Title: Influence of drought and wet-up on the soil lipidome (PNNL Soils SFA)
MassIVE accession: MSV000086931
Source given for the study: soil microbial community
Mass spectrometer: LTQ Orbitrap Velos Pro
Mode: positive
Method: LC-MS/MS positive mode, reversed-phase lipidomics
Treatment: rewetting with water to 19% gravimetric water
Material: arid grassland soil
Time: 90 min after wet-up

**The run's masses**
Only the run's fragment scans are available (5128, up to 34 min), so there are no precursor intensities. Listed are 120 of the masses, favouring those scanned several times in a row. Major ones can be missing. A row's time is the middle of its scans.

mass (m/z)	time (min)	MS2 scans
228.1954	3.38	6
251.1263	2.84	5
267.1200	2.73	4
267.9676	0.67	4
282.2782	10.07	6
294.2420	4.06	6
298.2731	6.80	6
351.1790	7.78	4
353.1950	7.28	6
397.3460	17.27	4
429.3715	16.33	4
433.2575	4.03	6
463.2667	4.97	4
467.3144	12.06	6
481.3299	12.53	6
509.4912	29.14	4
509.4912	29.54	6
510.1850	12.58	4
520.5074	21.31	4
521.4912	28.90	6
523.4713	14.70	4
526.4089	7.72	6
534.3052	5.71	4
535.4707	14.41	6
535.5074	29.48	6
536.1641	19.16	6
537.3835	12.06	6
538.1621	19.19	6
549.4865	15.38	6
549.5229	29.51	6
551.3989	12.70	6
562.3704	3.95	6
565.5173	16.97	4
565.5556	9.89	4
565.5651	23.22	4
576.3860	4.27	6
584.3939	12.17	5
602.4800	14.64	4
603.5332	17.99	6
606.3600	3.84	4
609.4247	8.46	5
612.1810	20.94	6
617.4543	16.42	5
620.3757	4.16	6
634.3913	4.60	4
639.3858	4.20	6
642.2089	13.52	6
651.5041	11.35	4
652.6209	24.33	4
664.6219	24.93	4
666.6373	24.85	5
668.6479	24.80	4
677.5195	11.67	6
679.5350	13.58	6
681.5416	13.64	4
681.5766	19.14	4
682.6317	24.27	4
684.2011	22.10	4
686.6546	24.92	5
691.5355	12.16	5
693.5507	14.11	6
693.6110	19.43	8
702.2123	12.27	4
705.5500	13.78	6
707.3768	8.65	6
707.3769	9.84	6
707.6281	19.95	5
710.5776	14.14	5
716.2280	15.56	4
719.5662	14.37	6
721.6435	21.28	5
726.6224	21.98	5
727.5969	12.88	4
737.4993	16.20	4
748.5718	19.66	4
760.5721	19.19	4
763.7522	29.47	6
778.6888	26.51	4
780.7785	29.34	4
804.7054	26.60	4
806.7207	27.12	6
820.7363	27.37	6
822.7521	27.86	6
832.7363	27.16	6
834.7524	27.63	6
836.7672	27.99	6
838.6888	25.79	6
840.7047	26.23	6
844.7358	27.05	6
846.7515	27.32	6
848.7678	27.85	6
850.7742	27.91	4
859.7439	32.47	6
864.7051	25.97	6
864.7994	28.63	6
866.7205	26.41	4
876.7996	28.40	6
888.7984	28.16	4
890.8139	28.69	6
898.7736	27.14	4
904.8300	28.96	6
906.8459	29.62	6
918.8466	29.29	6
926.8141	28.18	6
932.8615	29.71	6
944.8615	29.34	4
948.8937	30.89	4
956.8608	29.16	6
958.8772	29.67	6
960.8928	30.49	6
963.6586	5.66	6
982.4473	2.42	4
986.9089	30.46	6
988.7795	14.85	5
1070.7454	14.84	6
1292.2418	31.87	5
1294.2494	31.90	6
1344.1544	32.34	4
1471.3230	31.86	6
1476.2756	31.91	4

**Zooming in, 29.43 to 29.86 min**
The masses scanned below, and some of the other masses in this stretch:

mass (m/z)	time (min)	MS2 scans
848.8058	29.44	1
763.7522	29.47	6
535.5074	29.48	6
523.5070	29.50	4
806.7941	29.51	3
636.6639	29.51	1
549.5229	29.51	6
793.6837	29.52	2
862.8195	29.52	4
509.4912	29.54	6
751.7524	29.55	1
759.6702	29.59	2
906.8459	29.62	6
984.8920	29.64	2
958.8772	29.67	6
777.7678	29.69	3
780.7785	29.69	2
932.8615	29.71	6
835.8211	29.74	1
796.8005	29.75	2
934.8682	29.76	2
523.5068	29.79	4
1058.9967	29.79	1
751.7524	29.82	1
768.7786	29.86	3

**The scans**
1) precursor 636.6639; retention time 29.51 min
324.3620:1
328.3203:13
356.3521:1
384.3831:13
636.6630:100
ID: Tentative composition C42H86NO2+.
Annotated peaks:
  324.3620 = C22H46N+
  328.3203 = C20H42NO2+
  356.3521 = C22H46NO2+
  384.3831 = C24H50NO2+
  636.6630 = C42H86NO2+ (precursor)

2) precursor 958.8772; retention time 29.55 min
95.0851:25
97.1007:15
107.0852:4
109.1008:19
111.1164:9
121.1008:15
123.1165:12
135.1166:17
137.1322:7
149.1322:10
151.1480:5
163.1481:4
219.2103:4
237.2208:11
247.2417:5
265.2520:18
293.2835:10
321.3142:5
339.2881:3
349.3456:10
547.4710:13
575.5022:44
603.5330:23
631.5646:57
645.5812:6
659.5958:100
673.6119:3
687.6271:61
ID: Level 3: TG 58:3 | C61H112O6 | [M+NH4]+.
Annotated peaks:
  95.0851 = C7H11+
  97.1007 = C7H13+
  109.1008 = C8H13+
  111.1164 = C8H15+
  121.1008 = C9H13+
  123.1165 = C9H15+
  135.1166 = C10H15+
  137.1322 = C10H17+
  149.1322 = C11H17+
  151.1480 = C11H19+
  163.1481 = C12H19+
  219.2103 = C16H27+
  237.2208 = C16H29O+
  247.2417 = C18H31+
  265.2520 = C18H33O+
  293.2835 = C20H37O+
  321.3142 = C22H41O+
  349.3456 = C24H45O+
  547.4710 = C35H63O4+
  575.5022 = C37H67O4+
  603.5330 = C39H71O4+
  631.5646 = C41H75O4+
  645.5812 = C42H77O4+
  659.5958 = C43H79O4+
  687.6271 = C45H83O4+

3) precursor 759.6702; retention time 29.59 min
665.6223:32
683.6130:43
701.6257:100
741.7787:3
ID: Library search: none. Candidate ion formulas, none certain: C49H91O3S+, score 0.23.

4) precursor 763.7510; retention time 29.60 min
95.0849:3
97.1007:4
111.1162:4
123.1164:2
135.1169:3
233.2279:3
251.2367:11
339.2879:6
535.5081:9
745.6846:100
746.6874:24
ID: Tentative composition C50H99O4+. A better scan would help confirm this.

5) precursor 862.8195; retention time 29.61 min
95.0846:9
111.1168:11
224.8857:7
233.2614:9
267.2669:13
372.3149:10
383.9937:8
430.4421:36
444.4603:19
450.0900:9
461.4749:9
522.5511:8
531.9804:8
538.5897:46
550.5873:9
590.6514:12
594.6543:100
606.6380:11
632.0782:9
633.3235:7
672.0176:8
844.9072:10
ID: Tentative composition C55H108NO5+. A better scan would help confirm this.
Annotated peaks:
  95.0846 = C7H11+
  111.1168 = C8H15+
  267.2669 = C18H35O+
  538.5897 = C36H76NO+
  594.6543 = C40H84NO+

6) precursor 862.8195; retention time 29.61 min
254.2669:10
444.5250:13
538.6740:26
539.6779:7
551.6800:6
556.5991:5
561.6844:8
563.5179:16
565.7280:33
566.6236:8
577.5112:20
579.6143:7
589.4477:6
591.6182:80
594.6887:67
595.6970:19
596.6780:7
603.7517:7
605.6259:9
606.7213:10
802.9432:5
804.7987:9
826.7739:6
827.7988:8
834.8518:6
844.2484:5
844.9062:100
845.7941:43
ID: Tentative composition C55H108NO5+.

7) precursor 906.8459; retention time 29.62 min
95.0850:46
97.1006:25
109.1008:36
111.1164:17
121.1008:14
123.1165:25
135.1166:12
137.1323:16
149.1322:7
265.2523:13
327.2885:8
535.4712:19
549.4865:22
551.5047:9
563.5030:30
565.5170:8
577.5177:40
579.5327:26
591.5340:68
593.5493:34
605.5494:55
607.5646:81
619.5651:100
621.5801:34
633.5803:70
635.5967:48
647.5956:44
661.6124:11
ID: triacylglycerol; TG 54:1; C57H108O6; [M+NH4]+. Only the total of carbons and double bonds is known.
Annotated peaks:
  95.0850 = C7H11+
  97.1006 = C7H13+
  109.1008 = C8H13+
  111.1164 = C8H15+
  121.1008 = C9H13+
  123.1165 = C9H15+
  135.1166 = C10H15+
  137.1323 = C10H17+
  149.1322 = C11H17+
  265.2523 = C18H33O+
  327.2885 = C20H39O3+
  535.4712 = C34H63O4+
  549.4865 = C35H65O4+
  551.5047 = C35H67O4+
  563.5030 = C36H67O4+
  565.5170 = C36H69O4+
  577.5177 = C37H69O4+
  579.5327 = C37H71O4+
  591.5340 = C38H71O4+
  593.5493 = C38H73O4+
  605.5494 = C39H73O4+
  607.5646 = C39H75O4+
  619.5651 = C40H75O4+
  621.5801 = C40H77O4+
  633.5803 = C41H77O4+
  635.5967 = C41H79O4+
  647.5956 = C42H79O4+
  661.6124 = C43H81O4+

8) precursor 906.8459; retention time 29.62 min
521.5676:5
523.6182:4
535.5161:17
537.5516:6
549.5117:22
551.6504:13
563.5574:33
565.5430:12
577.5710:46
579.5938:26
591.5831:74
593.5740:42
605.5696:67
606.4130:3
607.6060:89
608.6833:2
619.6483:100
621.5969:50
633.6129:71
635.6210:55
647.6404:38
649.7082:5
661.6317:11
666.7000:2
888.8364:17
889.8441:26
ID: Tentative composition C57H112NO6+.

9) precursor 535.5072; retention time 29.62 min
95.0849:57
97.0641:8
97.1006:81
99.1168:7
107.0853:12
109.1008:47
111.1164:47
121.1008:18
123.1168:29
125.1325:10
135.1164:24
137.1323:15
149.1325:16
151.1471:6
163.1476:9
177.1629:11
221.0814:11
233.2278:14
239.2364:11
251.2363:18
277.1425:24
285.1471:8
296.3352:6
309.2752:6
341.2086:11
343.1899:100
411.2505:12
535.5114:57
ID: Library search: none. No confident formula. By mass alone: 163.1476 C12H19+, 151.1471 C11H19+, 149.1325 C11H17+, 137.1323 C10H17+, 135.1164 C10H15+, 125.1325 C9H17+, 123.1168 C9H15+, 121.1008 C9H13+, 111.1164 C8H15+, 109.1008 C8H13+, 107.0853 C8H11+, 99.1168 C7H15+, 97.1006 C7H13+, 95.0849 C7H11+.

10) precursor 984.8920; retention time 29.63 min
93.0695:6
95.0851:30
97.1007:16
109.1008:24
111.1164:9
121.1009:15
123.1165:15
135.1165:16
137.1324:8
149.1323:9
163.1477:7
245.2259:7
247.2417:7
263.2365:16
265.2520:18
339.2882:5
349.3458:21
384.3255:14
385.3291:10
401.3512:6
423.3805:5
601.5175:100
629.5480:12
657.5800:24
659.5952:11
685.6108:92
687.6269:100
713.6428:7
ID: triacylglycerol; TG 60:4; C63H114O6; [M+NH4]+.
Annotated peaks:
  93.0695 = C7H9+
  95.0851 = C7H11+
  97.1007 = C7H13+
  109.1008 = C8H13+
  111.1164 = C8H15+
  121.1009 = C9H13+
  123.1165 = C9H15+
  135.1165 = C10H15+
  137.1324 = C10H17+
  149.1323 = C11H17+
  163.1477 = C12H19+
  245.2259 = C18H29+
  247.2417 = C18H31+
  263.2365 = C18H31O+
  265.2520 = C18H33O+
  339.2882 = C21H39O3+
  349.3458 = C24H45O+
  384.3255 = C26H42NO+
  385.3291 = C23H45O4+
  423.3805 = C27H51O3+
  601.5175 = C39H69O4+
  629.5480 = C41H73O4+
  657.5800 = C43H77O4+
  659.5952 = C43H79O4+
  685.6108 = C45H81O4+
  687.6269 = C45H83O4+
  713.6428 = C47H85O4+

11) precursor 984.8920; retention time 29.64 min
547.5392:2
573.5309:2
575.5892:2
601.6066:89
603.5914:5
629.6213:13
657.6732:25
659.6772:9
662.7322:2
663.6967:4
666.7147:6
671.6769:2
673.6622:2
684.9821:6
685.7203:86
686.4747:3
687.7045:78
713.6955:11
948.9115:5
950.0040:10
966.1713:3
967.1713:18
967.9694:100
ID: Tentative composition C63H118NO6+. A better scan would help confirm this. Some main peaks are unassigned, so the spectrum may be mixed.

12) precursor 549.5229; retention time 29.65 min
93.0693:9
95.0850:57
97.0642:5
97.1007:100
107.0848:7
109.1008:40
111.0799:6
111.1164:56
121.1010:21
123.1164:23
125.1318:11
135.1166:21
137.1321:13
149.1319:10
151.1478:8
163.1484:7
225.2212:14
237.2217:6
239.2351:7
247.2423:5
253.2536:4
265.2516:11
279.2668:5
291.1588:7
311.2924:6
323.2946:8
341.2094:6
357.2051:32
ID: Tentative composition C36H69O3+.
Annotated peaks:
  93.0693 = C7H9+
  95.0850 = C7H11+
  97.0642 = C6H9O+
  97.1007 = C7H13+
  107.0848 = C8H11+
  109.1008 = C8H13+
  111.0799 = C7H11O+
  111.1164 = C8H15+
  121.1010 = C9H13+
  123.1164 = C9H15+
  125.1318 = C9H17+
  135.1166 = C10H15+
  137.1321 = C10H17+
  149.1319 = C11H17+
  151.1478 = C11H19+
  163.1484 = C12H19+
  225.2212 = C15H29O+
  237.2217 = C16H29O+
  239.2351 = C16H31O+
  247.2423 = C18H31+
  265.2516 = C18H33O+
  279.2668 = C19H35O+
  311.2924 = C20H39O2+
  323.2946 = C21H39O2+

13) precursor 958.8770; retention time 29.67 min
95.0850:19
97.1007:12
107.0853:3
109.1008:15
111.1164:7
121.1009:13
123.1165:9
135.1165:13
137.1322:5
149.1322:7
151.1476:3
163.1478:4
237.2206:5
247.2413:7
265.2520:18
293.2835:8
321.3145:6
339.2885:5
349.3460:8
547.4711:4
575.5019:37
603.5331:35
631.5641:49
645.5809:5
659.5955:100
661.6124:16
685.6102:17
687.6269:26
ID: [M+NH4]+ of TG 58:3, C61H112O6 (rule-based lipid annotation).
Annotated peaks:
  95.0850 = C7H11+
  97.1007 = C7H13+
  109.1008 = C8H13+
  111.1164 = C8H15+
  121.1009 = C9H13+
  123.1165 = C9H15+
  135.1165 = C10H15+
  137.1322 = C10H17+
  149.1322 = C11H17+
  163.1478 = C12H19+
  237.2206 = C16H29O+
  247.2413 = C18H31+
  265.2520 = C18H33O+
  293.2835 = C20H37O+
  321.3145 = C22H41O+
  339.2885 = C21H39O3+
  349.3460 = C24H45O+
  547.4711 = C35H63O4+
  575.5019 = C37H67O4+
  603.5331 = C39H71O4+
  631.5641 = C41H75O4+
  645.5809 = C42H77O4+
  659.5955 = C43H79O4+
  661.6124 = C43H81O4+
  685.6102 = C45H81O4+
  687.6269 = C45H83O4+

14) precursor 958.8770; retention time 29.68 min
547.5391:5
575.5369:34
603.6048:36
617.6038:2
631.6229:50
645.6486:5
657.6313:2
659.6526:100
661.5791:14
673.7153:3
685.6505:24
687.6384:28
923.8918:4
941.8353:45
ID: Tentative composition C61H116NO6+.
Annotated peaks:
  575.5369 = C38H71O3+
  603.6048 = C41H79O2+
  685.6505 = C46H85O3+

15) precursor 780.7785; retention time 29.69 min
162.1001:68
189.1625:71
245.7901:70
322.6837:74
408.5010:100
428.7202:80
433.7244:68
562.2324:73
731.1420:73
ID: Tentative composition C50H102NO4+. A better scan would help confirm this.

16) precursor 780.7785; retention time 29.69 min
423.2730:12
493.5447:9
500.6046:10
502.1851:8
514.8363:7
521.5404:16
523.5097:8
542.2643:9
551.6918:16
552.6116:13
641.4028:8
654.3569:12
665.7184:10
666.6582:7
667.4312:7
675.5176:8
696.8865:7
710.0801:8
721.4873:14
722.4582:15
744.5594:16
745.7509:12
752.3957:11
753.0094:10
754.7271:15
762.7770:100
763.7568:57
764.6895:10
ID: Tentative composition C50H102NO4+.

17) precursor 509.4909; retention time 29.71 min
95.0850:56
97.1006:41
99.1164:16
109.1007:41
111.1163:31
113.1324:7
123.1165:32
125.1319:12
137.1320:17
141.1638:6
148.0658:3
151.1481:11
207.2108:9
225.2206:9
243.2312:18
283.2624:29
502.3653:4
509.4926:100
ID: Tentative composition C33H65O3+.
Annotated peaks:
  95.0850 = C7H11+
  97.1006 = C7H13+
  99.1164 = C7H15+
  109.1007 = C8H13+
  111.1163 = C8H15+
  113.1324 = C8H17+
  123.1165 = C9H15+
  125.1319 = C9H17+
  137.1320 = C10H17+
  141.1638 = C10H21+
  151.1481 = C11H19+
  207.2108 = C15H27+
  225.2206 = C15H29O+
  243.2312 = C15H31O2+
  283.2624 = C18H35O2+
  509.4926 = C33H65O3+ (precursor)

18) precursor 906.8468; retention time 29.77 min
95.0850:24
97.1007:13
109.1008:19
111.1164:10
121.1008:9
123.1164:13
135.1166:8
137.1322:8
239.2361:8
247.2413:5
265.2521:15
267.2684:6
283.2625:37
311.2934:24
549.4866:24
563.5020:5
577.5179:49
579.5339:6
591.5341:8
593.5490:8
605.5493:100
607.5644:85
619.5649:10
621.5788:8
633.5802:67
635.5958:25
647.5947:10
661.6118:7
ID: Level 3: TG 54:1 | C57H108O6 | [M+NH4]+.
Annotated peaks:
  95.0850 = C7H11+
  97.1007 = C7H13+
  109.1008 = C8H13+
  111.1164 = C8H15+
  121.1008 = C9H13+
  123.1164 = C9H15+
  135.1166 = C10H15+
  137.1322 = C10H17+
  239.2361 = C16H31O+
  247.2413 = C18H31+
  265.2521 = C18H33O+
  267.2684 = C18H35O+
  283.2625 = C18H35O2+
  311.2934 = C20H39O2+
  549.4866 = C35H65O4+
  563.5020 = C36H67O4+
  577.5179 = C37H69O4+
  579.5339 = C37H71O4+
  591.5341 = C38H71O4+
  593.5490 = C38H73O4+
  605.5493 = C39H73O4+
  607.5644 = C39H75O4+
  619.5649 = C40H75O4+
  621.5788 = C40H77O4+
  633.5802 = C41H77O4+
  635.5958 = C41H79O4+
  647.5947 = C42H79O4+
  661.6118 = C43H81O4+

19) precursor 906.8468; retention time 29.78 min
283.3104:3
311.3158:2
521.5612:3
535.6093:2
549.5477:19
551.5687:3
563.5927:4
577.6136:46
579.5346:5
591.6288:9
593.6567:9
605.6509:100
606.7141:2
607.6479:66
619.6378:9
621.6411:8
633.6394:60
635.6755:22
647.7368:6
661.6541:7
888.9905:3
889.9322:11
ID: Tentative composition C57H112NO6+.

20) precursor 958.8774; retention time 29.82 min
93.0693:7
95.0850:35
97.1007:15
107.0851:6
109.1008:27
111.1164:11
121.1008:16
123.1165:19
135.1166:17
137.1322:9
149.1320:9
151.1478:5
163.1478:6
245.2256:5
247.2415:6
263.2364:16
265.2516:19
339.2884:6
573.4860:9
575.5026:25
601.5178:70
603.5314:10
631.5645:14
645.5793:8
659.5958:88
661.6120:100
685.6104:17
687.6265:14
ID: Lipid: TG 58:3 (C61H112O6, [M+NH4]+). Only the total of carbons and double bonds is known.
Annotated peaks:
  93.0693 = C7H9+
  95.0850 = C7H11+
  97.1007 = C7H13+
  107.0851 = C8H11+
  109.1008 = C8H13+
  111.1164 = C8H15+
  121.1008 = C9H13+
  123.1165 = C9H15+
  135.1166 = C10H15+
  137.1322 = C10H17+
  149.1320 = C11H17+
  151.1478 = C11H19+
  163.1478 = C12H19+
  245.2256 = C18H29+
  247.2415 = C18H31+
  263.2364 = C18H31O+
  265.2516 = C18H33O+
  339.2884 = C21H39O3+
  573.4860 = C37H65O4+
  575.5026 = C37H67O4+
  601.5178 = C39H69O4+
  603.5314 = C39H71O4+
  631.5645 = C41H75O4+
  645.5793 = C42H77O4+
  659.5958 = C43H79O4+
  661.6120 = C43H81O4+
  685.6104 = C45H81O4+
  687.6265 = C45H83O4+

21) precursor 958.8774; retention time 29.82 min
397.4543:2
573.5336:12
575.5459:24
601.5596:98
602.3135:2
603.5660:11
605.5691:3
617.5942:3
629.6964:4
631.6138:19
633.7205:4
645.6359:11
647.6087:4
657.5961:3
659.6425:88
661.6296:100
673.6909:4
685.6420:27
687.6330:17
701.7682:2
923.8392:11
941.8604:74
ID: Tentative composition C61H116NO6+. A better scan would help confirm this.

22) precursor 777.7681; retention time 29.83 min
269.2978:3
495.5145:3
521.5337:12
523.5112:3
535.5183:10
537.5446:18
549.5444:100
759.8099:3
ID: Tentative composition C51H101O4+. A better scan would help confirm this. Some main peaks are unassigned, so the spectrum may be mixed.

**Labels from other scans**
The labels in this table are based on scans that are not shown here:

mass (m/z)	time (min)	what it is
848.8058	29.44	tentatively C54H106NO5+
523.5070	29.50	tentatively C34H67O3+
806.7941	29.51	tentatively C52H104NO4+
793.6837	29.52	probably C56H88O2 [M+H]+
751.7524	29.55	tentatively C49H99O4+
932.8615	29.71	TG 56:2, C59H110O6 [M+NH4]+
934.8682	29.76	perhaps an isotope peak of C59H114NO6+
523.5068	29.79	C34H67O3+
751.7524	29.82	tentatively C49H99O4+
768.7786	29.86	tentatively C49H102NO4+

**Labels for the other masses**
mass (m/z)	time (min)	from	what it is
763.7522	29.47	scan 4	tentatively C50H99O4+
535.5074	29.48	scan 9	unassigned
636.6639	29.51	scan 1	tentatively C42H86NO2+
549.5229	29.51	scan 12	tentatively C36H69O3+
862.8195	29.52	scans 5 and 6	tentatively C55H108NO5+
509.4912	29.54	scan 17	tentatively C33H65O3+
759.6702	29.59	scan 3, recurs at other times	unassigned (perhaps background, or a peak's tail)
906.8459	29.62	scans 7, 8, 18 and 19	TG 54:1, C57H108O6 [M+NH4]+
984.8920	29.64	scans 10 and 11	TG 60:4, C63H114O6 [M+NH4]+
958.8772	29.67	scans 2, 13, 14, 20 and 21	TG 58:3, C61H112O6 [M+NH4]+
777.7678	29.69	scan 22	tentatively C51H101O4+ (the spectrum may be mixed)
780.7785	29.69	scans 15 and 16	tentatively C50H102NO4+
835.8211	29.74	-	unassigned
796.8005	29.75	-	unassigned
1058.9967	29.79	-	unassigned